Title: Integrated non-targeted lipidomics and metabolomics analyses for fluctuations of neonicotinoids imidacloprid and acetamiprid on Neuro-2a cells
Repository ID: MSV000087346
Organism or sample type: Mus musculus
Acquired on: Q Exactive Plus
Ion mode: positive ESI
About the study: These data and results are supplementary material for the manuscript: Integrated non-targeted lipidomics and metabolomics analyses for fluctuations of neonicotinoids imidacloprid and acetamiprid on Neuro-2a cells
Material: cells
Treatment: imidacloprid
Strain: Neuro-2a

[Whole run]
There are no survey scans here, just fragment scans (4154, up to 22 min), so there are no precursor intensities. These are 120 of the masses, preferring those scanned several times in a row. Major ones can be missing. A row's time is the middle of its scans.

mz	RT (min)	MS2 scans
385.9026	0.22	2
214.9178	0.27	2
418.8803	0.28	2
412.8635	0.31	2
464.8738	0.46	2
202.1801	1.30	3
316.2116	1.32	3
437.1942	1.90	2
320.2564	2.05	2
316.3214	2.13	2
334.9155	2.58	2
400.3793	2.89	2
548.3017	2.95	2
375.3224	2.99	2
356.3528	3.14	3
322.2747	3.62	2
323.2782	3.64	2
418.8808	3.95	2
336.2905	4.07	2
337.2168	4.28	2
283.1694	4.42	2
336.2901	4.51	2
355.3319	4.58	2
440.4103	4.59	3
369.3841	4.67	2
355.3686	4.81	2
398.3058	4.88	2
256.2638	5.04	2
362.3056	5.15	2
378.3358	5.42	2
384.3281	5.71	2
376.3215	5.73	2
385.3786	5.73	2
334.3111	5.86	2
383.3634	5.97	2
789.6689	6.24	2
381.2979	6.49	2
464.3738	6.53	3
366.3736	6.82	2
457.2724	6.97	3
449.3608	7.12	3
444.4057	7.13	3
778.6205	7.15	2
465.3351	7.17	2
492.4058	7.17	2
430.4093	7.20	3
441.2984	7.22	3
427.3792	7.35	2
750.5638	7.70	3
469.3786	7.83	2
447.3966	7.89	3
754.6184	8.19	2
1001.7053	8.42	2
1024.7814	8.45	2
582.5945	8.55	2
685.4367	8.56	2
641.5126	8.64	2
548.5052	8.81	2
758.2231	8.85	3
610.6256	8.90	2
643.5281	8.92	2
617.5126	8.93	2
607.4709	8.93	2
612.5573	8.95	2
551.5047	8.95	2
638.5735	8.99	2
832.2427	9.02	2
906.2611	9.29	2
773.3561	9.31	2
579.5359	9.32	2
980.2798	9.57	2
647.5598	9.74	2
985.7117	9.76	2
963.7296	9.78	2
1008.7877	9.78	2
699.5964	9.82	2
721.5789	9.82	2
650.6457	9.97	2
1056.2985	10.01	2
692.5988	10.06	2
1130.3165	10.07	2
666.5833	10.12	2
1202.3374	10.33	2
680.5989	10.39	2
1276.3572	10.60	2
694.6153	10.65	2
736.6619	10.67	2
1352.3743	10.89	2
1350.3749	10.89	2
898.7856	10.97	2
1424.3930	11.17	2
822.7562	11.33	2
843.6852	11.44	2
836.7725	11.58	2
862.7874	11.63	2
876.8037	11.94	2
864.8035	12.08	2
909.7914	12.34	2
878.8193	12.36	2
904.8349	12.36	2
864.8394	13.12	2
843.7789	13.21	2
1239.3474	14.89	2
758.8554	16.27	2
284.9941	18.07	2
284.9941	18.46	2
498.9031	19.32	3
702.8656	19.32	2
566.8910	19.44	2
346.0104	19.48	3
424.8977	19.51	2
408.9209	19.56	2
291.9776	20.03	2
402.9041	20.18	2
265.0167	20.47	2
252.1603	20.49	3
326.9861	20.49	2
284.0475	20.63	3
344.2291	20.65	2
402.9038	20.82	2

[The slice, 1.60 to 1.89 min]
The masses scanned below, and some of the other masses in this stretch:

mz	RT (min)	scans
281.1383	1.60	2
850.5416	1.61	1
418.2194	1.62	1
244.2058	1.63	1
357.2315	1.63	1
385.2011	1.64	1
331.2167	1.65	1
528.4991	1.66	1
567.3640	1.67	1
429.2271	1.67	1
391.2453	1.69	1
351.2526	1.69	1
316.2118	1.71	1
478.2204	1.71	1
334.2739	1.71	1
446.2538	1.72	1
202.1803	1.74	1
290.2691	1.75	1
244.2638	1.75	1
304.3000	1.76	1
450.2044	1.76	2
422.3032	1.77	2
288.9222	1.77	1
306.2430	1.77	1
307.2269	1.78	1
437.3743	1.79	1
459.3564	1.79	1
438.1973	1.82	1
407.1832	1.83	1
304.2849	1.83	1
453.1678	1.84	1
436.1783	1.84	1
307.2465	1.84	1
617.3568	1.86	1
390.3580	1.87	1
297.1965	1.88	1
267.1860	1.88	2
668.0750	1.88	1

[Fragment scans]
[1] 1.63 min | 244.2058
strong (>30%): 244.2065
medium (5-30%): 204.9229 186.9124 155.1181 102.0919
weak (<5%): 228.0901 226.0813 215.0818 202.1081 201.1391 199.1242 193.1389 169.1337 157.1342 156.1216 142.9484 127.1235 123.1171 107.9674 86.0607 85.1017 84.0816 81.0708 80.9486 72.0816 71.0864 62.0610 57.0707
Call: Low-mass fragments fit 85.1017 C6H13+, 84.0816 C5H10N+, 81.0708 C6H9+, 71.0864 C5H11+, 57.0707 C4H9+.

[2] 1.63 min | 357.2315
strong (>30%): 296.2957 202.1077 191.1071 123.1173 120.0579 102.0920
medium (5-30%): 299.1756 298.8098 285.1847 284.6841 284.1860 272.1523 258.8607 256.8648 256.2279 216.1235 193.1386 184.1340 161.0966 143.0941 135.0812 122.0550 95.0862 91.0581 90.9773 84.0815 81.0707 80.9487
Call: Low-mass fragments fit 135.0812 C9H11O+, 102.0920 C5H12NO+, 95.0862 C7H11+, 84.0815 C5H10N+, 81.0707 C6H9+.

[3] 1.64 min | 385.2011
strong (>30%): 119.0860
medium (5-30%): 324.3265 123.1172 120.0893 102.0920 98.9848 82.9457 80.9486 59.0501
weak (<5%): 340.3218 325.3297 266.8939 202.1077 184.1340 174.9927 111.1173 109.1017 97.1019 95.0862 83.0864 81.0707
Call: Tentative composition C23H29O5+.

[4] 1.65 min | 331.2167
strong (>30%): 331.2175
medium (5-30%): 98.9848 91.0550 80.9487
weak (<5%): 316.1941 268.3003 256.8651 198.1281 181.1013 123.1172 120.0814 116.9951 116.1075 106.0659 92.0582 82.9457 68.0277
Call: Low-mass fragments fit 120.0814 C8H10N+, 106.0659 C7H8N+, 91.0550 C7H7+.

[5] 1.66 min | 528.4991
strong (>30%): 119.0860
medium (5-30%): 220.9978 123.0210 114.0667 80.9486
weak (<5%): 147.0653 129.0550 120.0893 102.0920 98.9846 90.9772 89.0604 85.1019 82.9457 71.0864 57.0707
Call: Tentative composition C32H66NO4+. Another ion of the same compound would help confirm this.

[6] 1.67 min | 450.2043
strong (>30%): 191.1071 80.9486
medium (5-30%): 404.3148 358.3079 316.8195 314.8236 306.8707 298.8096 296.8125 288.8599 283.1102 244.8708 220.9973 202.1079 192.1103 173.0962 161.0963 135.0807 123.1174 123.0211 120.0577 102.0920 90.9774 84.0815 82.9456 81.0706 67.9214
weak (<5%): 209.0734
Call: Low-mass fragments fit 102.0920 C5H12NO+, 84.0815 C5H10N+, 81.0706 C6H9+.

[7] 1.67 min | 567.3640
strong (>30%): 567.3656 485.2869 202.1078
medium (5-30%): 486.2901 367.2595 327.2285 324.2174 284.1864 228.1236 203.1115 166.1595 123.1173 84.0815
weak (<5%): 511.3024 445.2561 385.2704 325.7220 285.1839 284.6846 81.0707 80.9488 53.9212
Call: C30H51N2O8+; most likely C30H50N2O8 as [M+H]+. No structure assigned.

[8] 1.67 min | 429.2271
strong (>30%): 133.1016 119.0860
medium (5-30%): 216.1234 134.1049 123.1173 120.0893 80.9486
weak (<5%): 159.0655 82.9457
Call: Assigned ions: 133.1016 C10H13+, 119.0860 C9H11+. Tentative composition C25H33O6+.

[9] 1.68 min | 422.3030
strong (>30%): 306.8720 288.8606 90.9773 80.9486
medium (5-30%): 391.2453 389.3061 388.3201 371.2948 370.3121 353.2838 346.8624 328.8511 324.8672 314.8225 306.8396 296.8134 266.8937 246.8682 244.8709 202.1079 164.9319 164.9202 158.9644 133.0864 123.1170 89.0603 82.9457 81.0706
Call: Low-mass fragments fit 89.0603 C4H9O2+, 81.0706 C6H9+.

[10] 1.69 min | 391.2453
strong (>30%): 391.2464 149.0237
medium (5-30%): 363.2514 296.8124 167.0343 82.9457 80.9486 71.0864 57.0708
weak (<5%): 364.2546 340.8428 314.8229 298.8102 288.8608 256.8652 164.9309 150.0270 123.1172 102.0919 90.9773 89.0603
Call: Losses from the precursor: CO to 363.2514. Tentative composition C21H36NaO5+. This spectrum alone may not be enough to confirm it.
Possible structures for C21H36O5 [M+Na]+ (probability): 5% 1,2r-diacetoxy-4r-hydroxy-n-heptadeca-16-yne, C#CCCCCCCCCCCCC(O)CC(COC(C)=O)OC(C)=O; 5% [(2R,4R)-2-acetyloxy-1-hydroxyheptadec-16-yn-4-yl] acetate, C#CCCCCCCCCCCCC(CC(CO)OC(C)=O)OC(C)=O; 90% other

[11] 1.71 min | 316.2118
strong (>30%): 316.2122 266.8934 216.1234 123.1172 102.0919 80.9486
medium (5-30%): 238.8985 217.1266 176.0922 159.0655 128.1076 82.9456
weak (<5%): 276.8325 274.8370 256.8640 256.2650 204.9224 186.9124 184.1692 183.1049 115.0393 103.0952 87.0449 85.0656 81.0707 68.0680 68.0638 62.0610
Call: Tentative composition C16H30NO5+.
Possible structures for C16H29NO5 [M+H]+ (probability): 14% COC(=O)CCC(=O)OCCN1C(C)(C)CC(O)CC1(C)C; 10% C=C(CC(=O)OC)OOCCN1C(C)(C)CC(O)CC1(C)C; 5% CC1(C)CC(O)CC(C)(C)N1CCOC(=O)CCCC(=O)O (in silico); 71% other

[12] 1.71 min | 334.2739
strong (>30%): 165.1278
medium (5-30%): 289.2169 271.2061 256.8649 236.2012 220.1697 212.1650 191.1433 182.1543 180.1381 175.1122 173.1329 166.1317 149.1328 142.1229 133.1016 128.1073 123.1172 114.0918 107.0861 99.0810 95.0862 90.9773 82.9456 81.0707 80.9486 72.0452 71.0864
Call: Losses from the precursor: C2H7N to 289.2169. Low-mass fragments fit 173.1329 C13H17+, 99.0810 C6H11O+, 95.0862 C7H11+, 72.0452 C3H6NO+, 71.0864 C5H11+. Candidate ion formulas, none certain: C21H36NO2+, score 0.84. If right, neutral C21H35NO2, [M+H]+.

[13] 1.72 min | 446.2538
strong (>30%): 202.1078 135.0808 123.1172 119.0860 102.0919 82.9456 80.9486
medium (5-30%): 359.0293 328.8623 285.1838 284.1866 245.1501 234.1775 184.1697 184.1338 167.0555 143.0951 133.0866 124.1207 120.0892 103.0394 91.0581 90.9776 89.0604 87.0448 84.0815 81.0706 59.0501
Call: Low-mass fragments fit 119.0860 C9H11+, 102.0919 C5H12NO+, 89.0604 C4H9O2+, 84.0815 C5H10N+, 81.0706 C6H9+.

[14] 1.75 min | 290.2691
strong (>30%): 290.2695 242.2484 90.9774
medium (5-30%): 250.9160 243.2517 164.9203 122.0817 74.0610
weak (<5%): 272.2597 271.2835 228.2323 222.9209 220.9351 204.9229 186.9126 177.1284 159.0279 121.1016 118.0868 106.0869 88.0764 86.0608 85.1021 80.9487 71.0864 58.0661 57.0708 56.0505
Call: Tentative composition C16H36NO3+.

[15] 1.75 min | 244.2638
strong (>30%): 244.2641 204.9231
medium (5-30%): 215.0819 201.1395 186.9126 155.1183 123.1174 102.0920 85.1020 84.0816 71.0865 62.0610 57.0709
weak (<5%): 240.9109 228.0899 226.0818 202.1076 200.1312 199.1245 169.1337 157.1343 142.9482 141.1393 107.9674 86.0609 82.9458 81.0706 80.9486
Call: Tentative composition C15H34NO+.

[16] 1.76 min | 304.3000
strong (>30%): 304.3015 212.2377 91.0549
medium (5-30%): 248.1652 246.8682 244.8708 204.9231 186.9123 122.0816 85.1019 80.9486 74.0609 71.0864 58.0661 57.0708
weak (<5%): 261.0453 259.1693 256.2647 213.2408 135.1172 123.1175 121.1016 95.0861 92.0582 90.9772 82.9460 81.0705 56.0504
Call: [M]+ of C21H38N; a weak lead is Benzododecinium, CCCCCCCCCCCC[N+](C)(C)Cc1ccccc1 or something close to it.

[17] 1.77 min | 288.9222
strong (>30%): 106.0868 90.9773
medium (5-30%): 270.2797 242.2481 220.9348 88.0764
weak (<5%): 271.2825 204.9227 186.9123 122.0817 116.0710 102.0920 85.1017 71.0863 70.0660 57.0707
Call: Reads as inorganic or metal-containing ion.

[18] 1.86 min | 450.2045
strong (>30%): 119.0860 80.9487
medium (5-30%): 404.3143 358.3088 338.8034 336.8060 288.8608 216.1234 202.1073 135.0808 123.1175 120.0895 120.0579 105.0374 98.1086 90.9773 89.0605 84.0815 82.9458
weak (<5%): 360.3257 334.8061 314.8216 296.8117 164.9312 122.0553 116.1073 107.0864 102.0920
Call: Low-mass fragments fit 119.0860 C9H11+, 89.0605 C4H9O2+, 84.0815 C5H10N+.

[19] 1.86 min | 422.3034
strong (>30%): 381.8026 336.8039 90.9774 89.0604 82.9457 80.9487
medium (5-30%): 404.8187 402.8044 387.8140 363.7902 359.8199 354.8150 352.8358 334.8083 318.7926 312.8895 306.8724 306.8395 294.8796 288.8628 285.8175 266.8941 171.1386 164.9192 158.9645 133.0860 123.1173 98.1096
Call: Tentative composition C23H45KNO3+. Another ion of the same compound would help confirm this. Much of the strong signal is not assigned to this ion.

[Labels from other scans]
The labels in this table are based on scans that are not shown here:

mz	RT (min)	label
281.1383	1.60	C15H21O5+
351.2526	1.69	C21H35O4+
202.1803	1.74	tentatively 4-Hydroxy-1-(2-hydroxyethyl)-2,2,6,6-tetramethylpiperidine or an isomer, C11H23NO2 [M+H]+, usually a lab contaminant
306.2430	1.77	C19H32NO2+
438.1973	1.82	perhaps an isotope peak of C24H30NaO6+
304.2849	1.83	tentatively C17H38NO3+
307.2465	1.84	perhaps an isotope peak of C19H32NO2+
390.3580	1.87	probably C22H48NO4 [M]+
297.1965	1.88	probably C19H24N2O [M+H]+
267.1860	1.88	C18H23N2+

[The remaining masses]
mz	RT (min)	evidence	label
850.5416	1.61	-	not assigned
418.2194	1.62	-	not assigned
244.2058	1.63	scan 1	not assigned
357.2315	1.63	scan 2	not assigned
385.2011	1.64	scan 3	tentatively C23H29O5+
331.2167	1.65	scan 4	not assigned
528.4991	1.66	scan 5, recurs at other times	tentatively C32H66NO4+ (perhaps background, or a peak's tail)
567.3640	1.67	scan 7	probably C30H50N2O8 [M+H]+
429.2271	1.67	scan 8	tentatively C25H33O6+
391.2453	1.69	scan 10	tentatively C21H36NaO5+
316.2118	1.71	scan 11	tentatively C16H30NO5+
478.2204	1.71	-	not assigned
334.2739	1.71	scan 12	not assigned
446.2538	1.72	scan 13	not assigned
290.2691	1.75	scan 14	tentatively C16H36NO3+
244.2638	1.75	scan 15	tentatively C15H34NO+
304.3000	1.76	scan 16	tentatively Benzododecinium or an isomer, C21H38N [M]+, usually a lab contaminant
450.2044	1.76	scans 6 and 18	not assigned
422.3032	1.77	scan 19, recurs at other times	tentatively C23H45KNO3+ (the spectrum may be mixed) (perhaps background, or a peak's tail)
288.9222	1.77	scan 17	probably an inorganic or metal-containing ion
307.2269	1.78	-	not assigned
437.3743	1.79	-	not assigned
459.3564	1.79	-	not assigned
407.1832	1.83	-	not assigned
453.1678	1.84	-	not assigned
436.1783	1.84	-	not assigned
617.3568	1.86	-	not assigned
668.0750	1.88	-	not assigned